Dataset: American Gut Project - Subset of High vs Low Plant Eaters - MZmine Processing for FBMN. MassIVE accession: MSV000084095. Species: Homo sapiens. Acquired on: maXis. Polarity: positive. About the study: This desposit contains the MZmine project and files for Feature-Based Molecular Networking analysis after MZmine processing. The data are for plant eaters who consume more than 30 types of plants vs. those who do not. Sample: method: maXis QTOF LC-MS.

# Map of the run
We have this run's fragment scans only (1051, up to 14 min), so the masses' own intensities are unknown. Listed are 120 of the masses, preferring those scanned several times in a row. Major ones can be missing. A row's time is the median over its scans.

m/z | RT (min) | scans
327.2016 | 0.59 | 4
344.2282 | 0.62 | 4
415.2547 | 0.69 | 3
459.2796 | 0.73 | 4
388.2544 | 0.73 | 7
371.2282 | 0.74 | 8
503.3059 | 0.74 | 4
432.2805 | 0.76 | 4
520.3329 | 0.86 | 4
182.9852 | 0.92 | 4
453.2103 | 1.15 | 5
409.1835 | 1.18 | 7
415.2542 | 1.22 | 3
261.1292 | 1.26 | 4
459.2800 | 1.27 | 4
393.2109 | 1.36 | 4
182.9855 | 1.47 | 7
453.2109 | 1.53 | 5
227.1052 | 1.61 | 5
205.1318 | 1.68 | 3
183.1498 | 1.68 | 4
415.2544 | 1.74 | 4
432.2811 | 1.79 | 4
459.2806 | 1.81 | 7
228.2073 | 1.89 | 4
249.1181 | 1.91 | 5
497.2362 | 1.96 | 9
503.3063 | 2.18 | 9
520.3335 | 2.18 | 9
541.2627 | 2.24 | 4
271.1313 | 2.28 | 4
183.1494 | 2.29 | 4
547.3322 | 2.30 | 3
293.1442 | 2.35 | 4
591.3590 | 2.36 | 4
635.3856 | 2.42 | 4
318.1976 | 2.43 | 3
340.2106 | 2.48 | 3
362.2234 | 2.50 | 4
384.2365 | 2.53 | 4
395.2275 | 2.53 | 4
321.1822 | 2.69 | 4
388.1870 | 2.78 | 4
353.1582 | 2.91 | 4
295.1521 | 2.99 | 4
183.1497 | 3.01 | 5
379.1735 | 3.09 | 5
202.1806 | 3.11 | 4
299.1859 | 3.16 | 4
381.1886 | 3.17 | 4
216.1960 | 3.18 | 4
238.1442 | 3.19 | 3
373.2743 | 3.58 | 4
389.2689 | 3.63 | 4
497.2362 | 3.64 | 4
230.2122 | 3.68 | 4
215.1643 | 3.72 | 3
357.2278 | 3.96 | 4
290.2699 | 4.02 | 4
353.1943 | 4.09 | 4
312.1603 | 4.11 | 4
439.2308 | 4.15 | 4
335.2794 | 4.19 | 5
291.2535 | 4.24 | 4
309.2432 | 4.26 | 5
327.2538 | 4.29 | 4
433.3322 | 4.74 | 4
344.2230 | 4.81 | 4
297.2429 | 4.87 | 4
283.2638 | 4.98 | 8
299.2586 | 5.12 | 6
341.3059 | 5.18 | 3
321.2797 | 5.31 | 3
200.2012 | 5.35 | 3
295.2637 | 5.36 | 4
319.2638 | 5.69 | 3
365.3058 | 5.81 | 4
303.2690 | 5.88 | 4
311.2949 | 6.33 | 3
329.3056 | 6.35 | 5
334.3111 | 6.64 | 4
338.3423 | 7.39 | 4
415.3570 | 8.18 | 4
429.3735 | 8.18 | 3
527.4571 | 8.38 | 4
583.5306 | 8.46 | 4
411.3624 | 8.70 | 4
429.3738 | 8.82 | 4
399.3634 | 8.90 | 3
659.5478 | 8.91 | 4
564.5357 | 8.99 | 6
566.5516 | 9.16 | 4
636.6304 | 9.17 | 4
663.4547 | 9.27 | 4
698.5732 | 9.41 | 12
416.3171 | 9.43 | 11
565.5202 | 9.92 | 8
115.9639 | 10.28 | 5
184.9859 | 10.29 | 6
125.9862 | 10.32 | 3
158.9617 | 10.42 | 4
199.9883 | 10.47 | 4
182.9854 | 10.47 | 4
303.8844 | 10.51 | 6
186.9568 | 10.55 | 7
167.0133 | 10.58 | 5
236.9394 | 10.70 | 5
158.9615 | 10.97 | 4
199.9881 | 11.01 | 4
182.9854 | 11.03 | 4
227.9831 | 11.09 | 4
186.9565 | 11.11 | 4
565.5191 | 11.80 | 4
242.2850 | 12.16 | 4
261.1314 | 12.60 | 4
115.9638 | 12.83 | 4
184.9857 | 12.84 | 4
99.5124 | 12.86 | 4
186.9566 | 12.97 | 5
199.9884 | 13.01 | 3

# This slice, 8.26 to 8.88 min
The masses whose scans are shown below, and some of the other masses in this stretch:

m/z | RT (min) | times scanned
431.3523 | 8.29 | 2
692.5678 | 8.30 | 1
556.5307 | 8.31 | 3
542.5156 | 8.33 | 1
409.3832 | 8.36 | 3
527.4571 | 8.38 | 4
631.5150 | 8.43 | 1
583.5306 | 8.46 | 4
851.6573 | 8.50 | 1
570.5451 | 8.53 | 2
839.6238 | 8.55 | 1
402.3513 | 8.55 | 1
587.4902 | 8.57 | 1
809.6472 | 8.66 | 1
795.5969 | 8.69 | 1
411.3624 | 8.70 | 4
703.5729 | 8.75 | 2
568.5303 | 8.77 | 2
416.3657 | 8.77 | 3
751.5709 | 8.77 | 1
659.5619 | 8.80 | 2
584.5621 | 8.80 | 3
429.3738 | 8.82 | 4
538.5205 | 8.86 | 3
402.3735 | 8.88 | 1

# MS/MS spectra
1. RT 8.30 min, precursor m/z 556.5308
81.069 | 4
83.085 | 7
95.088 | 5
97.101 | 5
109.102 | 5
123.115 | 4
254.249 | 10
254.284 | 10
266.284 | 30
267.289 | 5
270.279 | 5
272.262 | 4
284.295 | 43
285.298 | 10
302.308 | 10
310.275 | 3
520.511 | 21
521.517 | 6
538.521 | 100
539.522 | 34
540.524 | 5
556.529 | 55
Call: Probably Cer 34:0;O3, C34H69NO4, as [M+H]+.
Assigned peaks: m/z 83.085 C6H11+; m/z 97.101 C7H13+; m/z 254.249 C16H32NO+; m/z 254.284 C17H36N+; m/z 266.284 C18H36N+; m/z 270.279 C17H36NO+; m/z 284.295 C18H38NO+; m/z 520.511 C34H66NO2+ (loss of 2 H2O); m/z 538.521 C34H68NO3+ (loss of H2O); m/z 556.529 C34H70NO4+ (precursor)

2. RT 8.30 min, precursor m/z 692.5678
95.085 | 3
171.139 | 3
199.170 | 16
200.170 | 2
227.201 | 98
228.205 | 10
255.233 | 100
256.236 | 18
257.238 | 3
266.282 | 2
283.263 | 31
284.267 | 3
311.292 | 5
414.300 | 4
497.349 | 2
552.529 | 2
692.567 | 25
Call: Ion C38H78NO9+, likely [M+NH4]+ of C38H74O9; structure open.
Assigned peaks: m/z 199.170 C12H23O2+; m/z 227.201 C14H27O2+; m/z 255.233 C16H31O2+; m/z 283.263 C18H35O2+; m/z 692.567 C38H78NO9+ (precursor)
Structure candidates for C38H74O9 [M+NH4]+, most likely first: CCCCCCCCCCCCCC(=O)OCCOCCOCCOCCOCCOCCOC(=O)CCCCCCCCCCC (in silico) 22%; none of these 78%

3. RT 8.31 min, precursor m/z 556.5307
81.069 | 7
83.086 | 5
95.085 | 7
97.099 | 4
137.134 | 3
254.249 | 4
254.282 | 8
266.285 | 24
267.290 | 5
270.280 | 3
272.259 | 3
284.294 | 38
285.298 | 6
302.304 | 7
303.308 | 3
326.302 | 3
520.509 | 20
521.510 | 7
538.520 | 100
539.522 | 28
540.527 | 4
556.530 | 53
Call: Probably Cer 34:0;O3, C34H69NO4, as [M+H]+.
Assigned peaks: m/z 81.069 C6H9+; m/z 83.086 C6H11+; m/z 95.085 C7H11+; m/z 266.285 C18H36N+; m/z 284.294 C18H38NO+; m/z 302.304 C18H40NO2+; m/z 520.509 C34H66NO2+ (loss of 2 H2O); m/z 538.520 C34H68NO3+ (loss of H2O); m/z 556.530 C34H70NO4+ (precursor)

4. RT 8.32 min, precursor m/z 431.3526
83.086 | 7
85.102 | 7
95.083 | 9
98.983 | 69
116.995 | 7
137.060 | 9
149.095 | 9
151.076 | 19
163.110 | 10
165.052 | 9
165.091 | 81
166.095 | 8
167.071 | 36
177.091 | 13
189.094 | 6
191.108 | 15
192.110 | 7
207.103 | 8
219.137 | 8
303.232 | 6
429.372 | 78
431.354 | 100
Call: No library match. No formula scored well. By mass alone: 85.102 C6H13+, 83.086 C6H11+.

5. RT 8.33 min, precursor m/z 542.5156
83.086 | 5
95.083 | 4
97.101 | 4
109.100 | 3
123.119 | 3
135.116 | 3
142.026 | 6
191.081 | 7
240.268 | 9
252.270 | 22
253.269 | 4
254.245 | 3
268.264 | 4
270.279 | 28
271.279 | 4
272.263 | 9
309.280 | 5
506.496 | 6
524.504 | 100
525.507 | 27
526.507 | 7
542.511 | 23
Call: Ion C33H68NO4+, likely [M+H]+ of C33H67NO4; structure open.
Assigned peaks: m/z 83.086 C6H11+; m/z 97.101 C7H13+; m/z 240.268 C16H34N+; m/z 252.270 C17H34N+; m/z 268.264 C17H34NO+; m/z 270.279 C17H36NO+; m/z 506.496 C33H64NO2+ (loss of 2 H2O); m/z 524.504 C33H66NO3+ (loss of H2O); m/z 542.511 C33H68NO4+ (precursor)

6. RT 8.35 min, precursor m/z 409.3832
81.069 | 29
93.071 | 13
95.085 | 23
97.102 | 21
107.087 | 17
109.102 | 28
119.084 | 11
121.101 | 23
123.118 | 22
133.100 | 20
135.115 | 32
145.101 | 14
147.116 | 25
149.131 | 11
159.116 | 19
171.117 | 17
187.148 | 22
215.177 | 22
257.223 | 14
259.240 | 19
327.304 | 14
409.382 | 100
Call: Tentative composition C30H49+.

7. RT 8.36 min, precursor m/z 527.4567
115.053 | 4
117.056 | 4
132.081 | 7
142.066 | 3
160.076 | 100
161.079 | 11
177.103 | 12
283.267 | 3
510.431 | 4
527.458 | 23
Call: C34H58N2O2, seen as [M+H]+. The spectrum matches N-lignoceroyl-5-hydroxytryptamide, C(CNC(=O)CCCCCCCCCCCCCCCCCCCCCCC)c1c[nH]c2ccc(O)cc12 (MSI level 2). The spectrum does not place double bonds or branches.
Assigned peaks: m/z 115.053 C9H7+; m/z 132.081 C9H10N+; m/z 160.076 C10H10NO+; m/z 177.103 C10H13N2O+; m/z 510.431 C34H56NO2+ (loss of NH3); m/z 527.458 C34H59N2O2+ (precursor)

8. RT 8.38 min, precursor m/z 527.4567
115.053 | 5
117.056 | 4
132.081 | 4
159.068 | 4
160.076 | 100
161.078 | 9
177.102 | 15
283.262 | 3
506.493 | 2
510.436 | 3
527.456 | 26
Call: Putatively N-lignoceroyl-5-hydroxytryptamide (C34H58N2O2, [M+H]+): CCCCCCCCCCCCCCCCCCCCCCCC(=O)NCCc1c[nH]c2ccc(O)cc12 Chain isomers are possible.
Assigned peaks: m/z 132.081 C9H10N+; m/z 160.076 C10H10NO+; m/z 177.102 C10H13N2O+; m/z 527.456 C34H59N2O2+ (precursor)

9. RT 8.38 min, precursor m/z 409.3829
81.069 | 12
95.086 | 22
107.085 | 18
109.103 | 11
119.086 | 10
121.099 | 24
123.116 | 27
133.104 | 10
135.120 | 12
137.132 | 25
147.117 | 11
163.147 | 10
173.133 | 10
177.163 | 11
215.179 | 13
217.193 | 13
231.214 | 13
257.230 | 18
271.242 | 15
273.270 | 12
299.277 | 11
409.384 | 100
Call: The ion is C30H49+.

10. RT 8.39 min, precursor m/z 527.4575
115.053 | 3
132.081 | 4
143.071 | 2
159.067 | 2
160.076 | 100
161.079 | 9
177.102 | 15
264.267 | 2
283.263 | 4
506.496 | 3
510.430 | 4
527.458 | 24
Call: Putatively N-lignoceroyl-5-hydroxytryptamide (C34H58N2O2, [M+H]+): CCCCCCCCCCCCCCCCCCCCCCCC(=O)NCCc1c[nH]c2ccc(O)cc12 Chain, branch and double-bond positions are not determined.
Assigned peaks: m/z 132.081 C9H10N+; m/z 160.076 C10H10NO+; m/z 177.102 C10H13N2O+; m/z 510.430 C34H56NO2+ (loss of NH3); m/z 527.458 C34H59N2O2+ (precursor)

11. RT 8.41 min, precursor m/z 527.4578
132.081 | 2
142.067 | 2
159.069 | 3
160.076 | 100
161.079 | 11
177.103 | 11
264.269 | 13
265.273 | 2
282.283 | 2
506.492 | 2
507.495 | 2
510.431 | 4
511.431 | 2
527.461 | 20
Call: N-lignoceroyl-5-hydroxytryptamide, C34H58N2O2, [M+H]+, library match (level 2). SMILES C(CCCCCCCCCCCC)CCCCCCCCCCC(=O)NCCc1c[nH]c2ccc(O)cc12 The spectrum does not place double bonds or branches.
Assigned peaks: m/z 132.081 C9H10N+; m/z 160.076 C10H10NO+; m/z 177.103 C10H13N2O+; m/z 510.431 C34H56NO2+ (loss of NH3); m/z 527.461 C34H59N2O2+ (precursor)

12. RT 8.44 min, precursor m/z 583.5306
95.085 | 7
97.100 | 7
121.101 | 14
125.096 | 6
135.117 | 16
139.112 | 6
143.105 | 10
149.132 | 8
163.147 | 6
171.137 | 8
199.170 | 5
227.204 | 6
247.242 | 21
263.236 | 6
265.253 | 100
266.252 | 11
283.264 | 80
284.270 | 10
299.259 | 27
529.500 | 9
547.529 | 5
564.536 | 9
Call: Ion C36H71O5+, likely [M+H]+ of C36H70O5; structure open. Likely class: Fatty Acyls.
Assigned peaks: m/z 95.085 C7H11+; m/z 121.101 C9H13+; m/z 125.096 C8H13O+; m/z 135.117 C10H15+; m/z 139.112 C9H15O+; m/z 149.132 C11H17+; m/z 163.147 C12H19+; m/z 171.137 C10H19O2+; m/z 199.170 C12H23O2+; m/z 247.242 C18H31+; m/z 263.236 C18H31O+; m/z 265.253 C18H33O+; m/z 283.264 C18H35O2+; m/z 299.259 C18H35O3+; m/z 529.500 C36H65O2+ (loss of 3 H2O)
Structure candidates for C36H70O5 [M+H]+, most likely first: 12-(12-hydroxyoctadecanoyloxy)octadecanoic acid, CCCCCCC(O)CCCCCCCCCCC(=O)OC(CCCCCC)CCCCCCCCCCC(=O)O 13%; 12-(7-hydroxyoctadecanoyloxy)octadecanoic acid, CCCCCCCCCCCC(O)CCCCCC(=O)OC(CCCCCC)CCCCCCCCCCC(=O)O 6%; none of these 81%

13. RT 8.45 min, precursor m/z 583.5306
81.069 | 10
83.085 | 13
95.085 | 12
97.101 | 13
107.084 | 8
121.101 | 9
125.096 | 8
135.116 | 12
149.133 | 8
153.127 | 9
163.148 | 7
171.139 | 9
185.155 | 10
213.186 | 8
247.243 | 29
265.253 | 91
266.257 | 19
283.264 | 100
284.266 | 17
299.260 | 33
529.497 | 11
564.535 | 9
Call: Ion C36H71O5+, likely [M+H]+ of C36H70O5; structure open.
Assigned peaks: m/z 81.069 C6H9+; m/z 83.085 C6H11+; m/z 95.085 C7H11+; m/z 97.101 C7H13+; m/z 121.101 C9H13+; m/z 125.096 C8H13O+; m/z 135.116 C10H15+; m/z 149.133 C11H17+; m/z 153.127 C10H17O+; m/z 163.148 C12H19+; m/z 171.139 C10H19O2+; m/z 213.186 C13H25O2+; m/z 247.243 C18H31+; m/z 265.253 C18H33O+; m/z 283.264 C18H35O2+; m/z 299.260 C18H35O3+; m/z 529.497 C36H65O2+ (loss of 3 H2O)
Structure candidates for C36H70O5 [M+H]+, most likely first: 12-(12-hydroxyoctadecanoyloxy)octadecanoic acid, CCCCCCC(O)CCCCCCCCCCC(=O)OC(CCCCCC)CCCCCCCCCCC(=O)O 13%; 12-(7-hydroxyoctadecanoyloxy)octadecanoic acid, CCCCCCCCCCCC(O)CCCCCC(=O)OC(CCCCCC)CCCCCCCCCCC(=O)O 6%; none of these 81%

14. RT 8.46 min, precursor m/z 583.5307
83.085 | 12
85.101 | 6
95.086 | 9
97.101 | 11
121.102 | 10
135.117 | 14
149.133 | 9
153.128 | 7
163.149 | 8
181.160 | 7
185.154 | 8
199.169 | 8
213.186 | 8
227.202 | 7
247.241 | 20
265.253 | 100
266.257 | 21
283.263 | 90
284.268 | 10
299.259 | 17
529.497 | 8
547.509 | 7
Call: Ion C36H71O5+, likely [M+H]+ of C36H70O5; structure open.
Assigned peaks: m/z 83.085 C6H11+; m/z 85.101 C6H13+; m/z 95.086 C7H11+; m/z 97.101 C7H13+; m/z 135.117 C10H15+; m/z 149.133 C11H17+; m/z 153.128 C10H17O+; m/z 163.149 C12H19+; m/z 185.154 C11H21O2+; m/z 199.169 C12H23O2+; m/z 213.186 C13H25O2+; m/z 247.241 C18H31+; m/z 265.253 C18H33O+; m/z 283.263 C18H35O2+; m/z 299.259 C18H35O3+; m/z 529.497 C36H65O2+ (loss of 3 H2O); m/z 547.509 C36H67O3+ (loss of 2 H2O)
Structure candidates for C36H70O5 [M+H]+, most likely first: 12-(12-hydroxyoctadecanoyloxy)octadecanoic acid, CCCCCCC(O)CCCCCCCCCCC(=O)OC(CCCCCC)CCCCCCCCCCC(=O)O 13%; 12-(7-hydroxyoctadecanoyloxy)octadecanoic acid, CCCCCCCCCCCC(O)CCCCCC(=O)OC(CCCCCC)CCCCCCCCCCC(=O)O 6%; none of these 81%

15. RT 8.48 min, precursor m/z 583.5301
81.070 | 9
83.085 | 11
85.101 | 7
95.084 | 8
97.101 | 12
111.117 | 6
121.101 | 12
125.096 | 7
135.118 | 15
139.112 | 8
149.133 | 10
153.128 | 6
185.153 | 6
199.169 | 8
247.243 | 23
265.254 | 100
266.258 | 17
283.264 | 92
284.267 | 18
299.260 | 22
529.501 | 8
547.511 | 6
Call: Ion C36H71O5+, likely [M+H]+ of C36H70O5; structure open.
Assigned peaks: m/z 81.070 C6H9+; m/z 83.085 C6H11+; m/z 85.101 C6H13+; m/z 95.084 C7H11+; m/z 97.101 C7H13+; m/z 111.117 C8H15+; m/z 121.101 C9H13+; m/z 125.096 C8H13O+; m/z 135.118 C10H15+; m/z 139.112 C9H15O+; m/z 149.133 C11H17+; m/z 153.128 C10H17O+; m/z 185.153 C11H21O2+; m/z 199.169 C12H23O2+; m/z 247.243 C18H31+; m/z 265.254 C18H33O+; m/z 283.264 C18H35O2+; m/z 299.260 C18H35O3+; m/z 547.511 C36H67O3+ (loss of 2 H2O)
Structure candidates for C36H70O5 [M+H]+, most likely first: 12-(12-hydroxyoctadecanoyloxy)octadecanoic acid, CCCCCCC(O)CCCCCCCCCCC(=O)OC(CCCCCC)CCCCCCCCCCC(=O)O 13%; 12-(7-hydroxyoctadecanoyloxy)octadecanoic acid, CCCCCCCCCCCC(O)CCCCCC(=O)OC(CCCCCC)CCCCCCCCCCC(=O)O 6%; none of these 81%

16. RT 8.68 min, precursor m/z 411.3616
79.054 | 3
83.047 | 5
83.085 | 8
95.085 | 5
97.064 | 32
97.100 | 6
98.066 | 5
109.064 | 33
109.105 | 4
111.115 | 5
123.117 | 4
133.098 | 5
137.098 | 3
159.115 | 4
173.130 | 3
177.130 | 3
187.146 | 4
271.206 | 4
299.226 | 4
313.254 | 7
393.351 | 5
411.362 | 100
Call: Ion C29H47O+, likely [M+H]+ of C29H46O; structure open.
Assigned peaks: m/z 79.054 C6H7+; m/z 83.085 C6H11+; m/z 95.085 C7H11+; m/z 97.064 C6H9O+; m/z 97.100 C7H13+; m/z 109.064 C7H9O+; m/z 123.117 C9H15+; m/z 271.206 C19H27O+; m/z 313.254 C22H33O+ (loss of C7H14); m/z 393.351 C29H45+ (loss of H2O); m/z 411.362 C29H47O+ (precursor)
Structure candidates for C29H46O [M+H]+, most likely first: Stigmasta-4,22-dien-3-one, CCC(C=CC(C)C1CCC2C3CCC4=CC(=O)CCC4(C)C3CCC12C)C(C)C 21%; C=C(CCC(C)C1CCC2C3CCC4=CC(=O)CCC4(C)C3CCC12C)C(C)CC 3%; none of these 76%

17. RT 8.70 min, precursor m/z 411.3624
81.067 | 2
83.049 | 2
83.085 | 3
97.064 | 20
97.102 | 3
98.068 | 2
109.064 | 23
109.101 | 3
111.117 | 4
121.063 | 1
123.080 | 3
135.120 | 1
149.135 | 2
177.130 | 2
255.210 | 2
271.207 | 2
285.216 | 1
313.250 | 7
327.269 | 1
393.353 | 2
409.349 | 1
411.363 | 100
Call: The ion is C29H47O+.
Assigned peaks: m/z 83.049 C5H7O+; m/z 83.085 C6H11+; m/z 97.064 C6H9O+; m/z 97.102 C7H13+; m/z 109.064 C7H9O+; m/z 109.101 C8H13+; m/z 111.117 C8H15+; m/z 123.080 C8H11O+; m/z 255.210 C19H27+; m/z 271.207 C19H27O+; m/z 327.269 C23H35O+ (loss of C6H12); m/z 393.353 C29H45+ (loss of H2O); m/z 411.363 C29H47O+ (precursor)

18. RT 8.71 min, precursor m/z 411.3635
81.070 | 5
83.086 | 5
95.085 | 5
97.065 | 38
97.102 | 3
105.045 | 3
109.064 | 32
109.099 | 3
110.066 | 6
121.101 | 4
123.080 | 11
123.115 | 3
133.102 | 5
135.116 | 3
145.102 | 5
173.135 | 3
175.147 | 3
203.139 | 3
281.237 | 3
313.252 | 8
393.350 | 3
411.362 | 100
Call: Ion C29H47O+, likely [M+H]+ of C29H46O; structure open. Likely class: Steroids and steroid derivatives.
Assigned peaks: m/z 81.070 C6H9+; m/z 83.086 C6H11+; m/z 95.085 C7H11+; m/z 97.065 C6H9O+; m/z 97.102 C7H13+; m/z 109.064 C7H9O+; m/z 121.101 C9H13+; m/z 123.080 C8H11O+; m/z 133.102 C10H13+; m/z 135.116 C10H15+; m/z 145.102 C11H13+; m/z 175.147 C13H19+; m/z 313.252 C22H33O+ (loss of C7H14); m/z 393.350 C29H45+ (loss of H2O); m/z 411.362 C29H47O+ (precursor)
Structure candidates for C29H46O [M+H]+, most likely first: Stigmasta-4,22-dien-3-one, CCC(C=CC(C)C1CCC2C3CCC4=CC(=O)CCC4(C)C3CCC12C)C(C)C 21%; C=C(CCC(C)C1CCC2C3CCC4=CC(=O)CCC4(C)C3CCC12C)C(C)CC 3%; none of these 76%

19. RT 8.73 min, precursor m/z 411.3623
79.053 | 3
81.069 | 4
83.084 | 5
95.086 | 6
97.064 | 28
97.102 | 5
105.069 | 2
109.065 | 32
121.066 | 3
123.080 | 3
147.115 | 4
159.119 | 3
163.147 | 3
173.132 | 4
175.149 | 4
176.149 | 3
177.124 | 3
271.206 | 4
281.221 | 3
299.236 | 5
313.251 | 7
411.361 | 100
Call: Ion C29H47O+, likely [M+H]+ of C29H46O; structure open. Likely class: Steroids and steroid derivatives.
Assigned peaks: m/z 81.069 C6H9+; m/z 95.086 C7H11+; m/z 105.069 C8H9+; m/z 109.065 C7H9O+; m/z 121.066 C8H9O+; m/z 123.080 C8H11O+; m/z 173.132 C13H17+; m/z 175.149 C13H19+; m/z 271.206 C19H27O+; m/z 299.236 C21H31O+; m/z 313.251 C22H33O+ (loss of C7H14); m/z 411.361 C29H47O+ (precursor)
Structure candidates for C29H46O [M+H]+, most likely first: Stigmasta-4,22-dien-3-one, CCC(C=CC(C)C1CCC2C3CCC4=CC(=O)CCC4(C)C3CCC12C)C(C)C 21%; C=C(CCC(C)C1CCC2C3CCC4=CC(=O)CCC4(C)C3CCC12C)C(C)CC 3%; none of these 76%

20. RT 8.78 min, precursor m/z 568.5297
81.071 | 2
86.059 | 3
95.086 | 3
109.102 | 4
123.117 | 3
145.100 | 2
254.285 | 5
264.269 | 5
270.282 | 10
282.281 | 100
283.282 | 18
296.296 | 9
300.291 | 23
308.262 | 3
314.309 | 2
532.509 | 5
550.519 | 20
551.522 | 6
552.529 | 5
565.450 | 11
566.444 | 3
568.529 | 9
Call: Ion C35H70NO4+, likely [M+H]+ of C35H69NO4; structure open.
Assigned peaks: m/z 254.285 C17H36N+; m/z 264.269 C18H34N+; m/z 282.281 C18H36NO+; m/z 296.296 C19H38NO+; m/z 300.291 C18H38NO2+; m/z 532.509 C35H66NO2+ (loss of 2 H2O); m/z 550.519 C35H68NO3+ (loss of H2O); m/z 568.529 C35H70NO4+ (precursor)

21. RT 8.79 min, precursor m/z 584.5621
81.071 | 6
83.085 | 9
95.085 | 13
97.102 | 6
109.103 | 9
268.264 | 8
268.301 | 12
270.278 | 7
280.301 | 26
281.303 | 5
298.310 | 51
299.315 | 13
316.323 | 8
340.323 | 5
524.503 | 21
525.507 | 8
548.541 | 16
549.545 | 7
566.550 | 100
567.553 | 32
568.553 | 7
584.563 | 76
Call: Ion C36H74NO4+, likely [M+H]+ of C36H73NO4; structure open.
Assigned peaks: m/z 83.085 C6H11+; m/z 95.085 C7H11+; m/z 97.102 C7H13+; m/z 268.264 C17H34NO+; m/z 268.301 C18H38N+; m/z 270.278 C17H36NO+; m/z 280.301 C19H38N+; m/z 298.310 C19H40NO+; m/z 316.323 C19H42NO2+; m/z 524.503 C33H66NO3+ (loss of C3H8O); m/z 548.541 C36H70NO2+ (loss of 2 H2O); m/z 566.550 C36H72NO3+ (loss of H2O); m/z 584.563 C36H74NO4+ (precursor)

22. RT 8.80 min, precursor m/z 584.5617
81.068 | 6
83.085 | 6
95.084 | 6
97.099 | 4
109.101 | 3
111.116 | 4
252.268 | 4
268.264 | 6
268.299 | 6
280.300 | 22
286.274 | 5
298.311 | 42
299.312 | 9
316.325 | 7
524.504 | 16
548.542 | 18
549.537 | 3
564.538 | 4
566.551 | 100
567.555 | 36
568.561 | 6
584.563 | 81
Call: Ion C36H74NO4+, likely [M+H]+ of C36H73NO4; structure open.
Assigned peaks: m/z 83.085 C6H11+; m/z 268.264 C17H34NO+; m/z 268.299 C18H38N+; m/z 280.300 C19H38N+; m/z 286.274 C17H36NO2+; m/z 298.311 C19H40NO+; m/z 524.504 C33H66NO3+ (loss of C3H8O); m/z 548.542 C36H70NO2+ (loss of 2 H2O); m/z 566.551 C36H72NO3+ (loss of H2O); m/z 584.563 C36H74NO4+ (precursor)

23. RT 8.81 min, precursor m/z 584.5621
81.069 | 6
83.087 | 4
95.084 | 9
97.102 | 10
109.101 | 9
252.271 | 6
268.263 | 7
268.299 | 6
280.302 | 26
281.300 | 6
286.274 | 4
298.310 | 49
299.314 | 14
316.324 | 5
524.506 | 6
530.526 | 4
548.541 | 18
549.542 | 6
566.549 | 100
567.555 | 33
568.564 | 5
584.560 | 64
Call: Ion C36H74NO4+, likely [M+H]+ of C36H73NO4; structure open.
Assigned peaks: m/z 81.069 C6H9+; m/z 95.084 C7H11+; m/z 109.101 C8H13+; m/z 268.263 C17H34NO+; m/z 268.299 C18H38N+; m/z 280.302 C19H38N+; m/z 298.310 C19H40NO+; m/z 524.506 C33H66NO3+ (loss of C3H8O); m/z 548.541 C36H70NO2+ (loss of 2 H2O); m/z 566.549 C36H72NO3+ (loss of H2O); m/z 584.560 C36H74NO4+ (precursor)

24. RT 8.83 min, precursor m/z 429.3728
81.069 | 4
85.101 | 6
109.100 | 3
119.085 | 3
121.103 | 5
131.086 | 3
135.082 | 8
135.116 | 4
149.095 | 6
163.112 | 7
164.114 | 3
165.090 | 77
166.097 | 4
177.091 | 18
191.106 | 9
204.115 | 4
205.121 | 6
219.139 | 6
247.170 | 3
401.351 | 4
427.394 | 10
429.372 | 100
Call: The ion is C29H49O2+.
Assigned peaks: m/z 85.101 C6H13+; m/z 119.085 C9H11+; m/z 131.086 C10H11+; m/z 135.116 C10H15+; m/z 163.112 C11H15O+; m/z 165.090 C10H13O2+; m/z 177.091 C11H13O2+; m/z 191.106 C12H15O2+; m/z 205.121 C13H17O2+; m/z 219.139 C14H19O2+; m/z 247.170 C16H23O2+; m/z 429.372 C29H49O2+ (precursor)

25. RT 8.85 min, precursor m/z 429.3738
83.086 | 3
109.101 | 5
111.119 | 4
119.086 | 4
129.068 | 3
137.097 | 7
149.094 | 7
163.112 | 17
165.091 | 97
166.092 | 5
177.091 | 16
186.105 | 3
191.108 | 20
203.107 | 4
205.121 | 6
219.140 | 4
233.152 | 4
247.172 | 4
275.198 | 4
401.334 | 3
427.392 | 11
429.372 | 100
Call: The ion is C29H49O2+.
Assigned peaks: m/z 109.101 C8H13+; m/z 163.112 C11H15O+; m/z 165.091 C10H13O2+; m/z 177.091 C11H13O2+; m/z 203.107 C13H15O2+; m/z 429.372 C29H49O2+ (precursor)
Structure candidates, most likely first: Cc1c(C)c2c(c(C)c1O)C=CC(C)(CCCC(C)CCCC(C)CCCC(C)C)O2 as [M+H]+ 12%; Tocopherylquinone, CC1=C(C)C(=O)C(CCC(C)(O)CCCC(C)CCCC(C)CCCC(C)C)=C(C)C1=O as [M+H-H2O]+ 9%; Cc1c(C)c2c(c(C)c1O)CCC(C)(CCCC(C)CCCC(C)CCCC(C)(C)O)O2 as [M+H-H2O]+ 4%; 13-hydroxy-alpha-tocopherol, Cc1c(C)c2c(c(C)c1O)CCC(C)(CCCC(C)CCCC(C)CCCC(C)CO)O2 as [M+H-H2O]+ 3%; none of these 72%

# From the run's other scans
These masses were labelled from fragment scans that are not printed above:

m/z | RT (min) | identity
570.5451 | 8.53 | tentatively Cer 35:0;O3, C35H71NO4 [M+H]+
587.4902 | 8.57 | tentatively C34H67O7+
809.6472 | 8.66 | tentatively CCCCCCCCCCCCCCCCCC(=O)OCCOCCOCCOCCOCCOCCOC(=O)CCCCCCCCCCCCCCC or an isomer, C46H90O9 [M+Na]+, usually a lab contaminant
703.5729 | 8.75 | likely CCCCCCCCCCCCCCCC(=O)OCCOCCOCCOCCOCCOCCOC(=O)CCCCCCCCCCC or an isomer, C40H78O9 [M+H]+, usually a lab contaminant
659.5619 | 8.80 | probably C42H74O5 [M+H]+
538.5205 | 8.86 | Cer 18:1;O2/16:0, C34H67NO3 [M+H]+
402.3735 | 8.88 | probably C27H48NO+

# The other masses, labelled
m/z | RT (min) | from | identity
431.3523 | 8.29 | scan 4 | unlabelled
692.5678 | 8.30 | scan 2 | probably C38H74O9 [M+NH4]+
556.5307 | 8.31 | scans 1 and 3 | likely Cer 34:0;O3, C34H69NO4 [M+H]+
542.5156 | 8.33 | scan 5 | probably C33H67NO4 [M+H]+
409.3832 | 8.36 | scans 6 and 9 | tentatively C30H49+
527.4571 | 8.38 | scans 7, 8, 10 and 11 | putatively N-lignoceroyl-5-hydroxytryptamide or an isomer, C34H58N2O2 [M+H]+
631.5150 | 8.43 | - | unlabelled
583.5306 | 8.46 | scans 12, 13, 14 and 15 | probably C36H70O5 [M+H]+
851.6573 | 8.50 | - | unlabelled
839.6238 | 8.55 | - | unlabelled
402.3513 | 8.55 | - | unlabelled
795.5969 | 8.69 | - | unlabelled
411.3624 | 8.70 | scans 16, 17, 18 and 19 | probably C29H46O [M+H]+
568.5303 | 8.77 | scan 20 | probably C35H69NO4 [M+H]+
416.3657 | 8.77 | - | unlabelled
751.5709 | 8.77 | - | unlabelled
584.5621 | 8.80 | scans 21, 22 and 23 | probably C36H73NO4 [M+H]+
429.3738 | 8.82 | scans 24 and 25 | C29H49O2+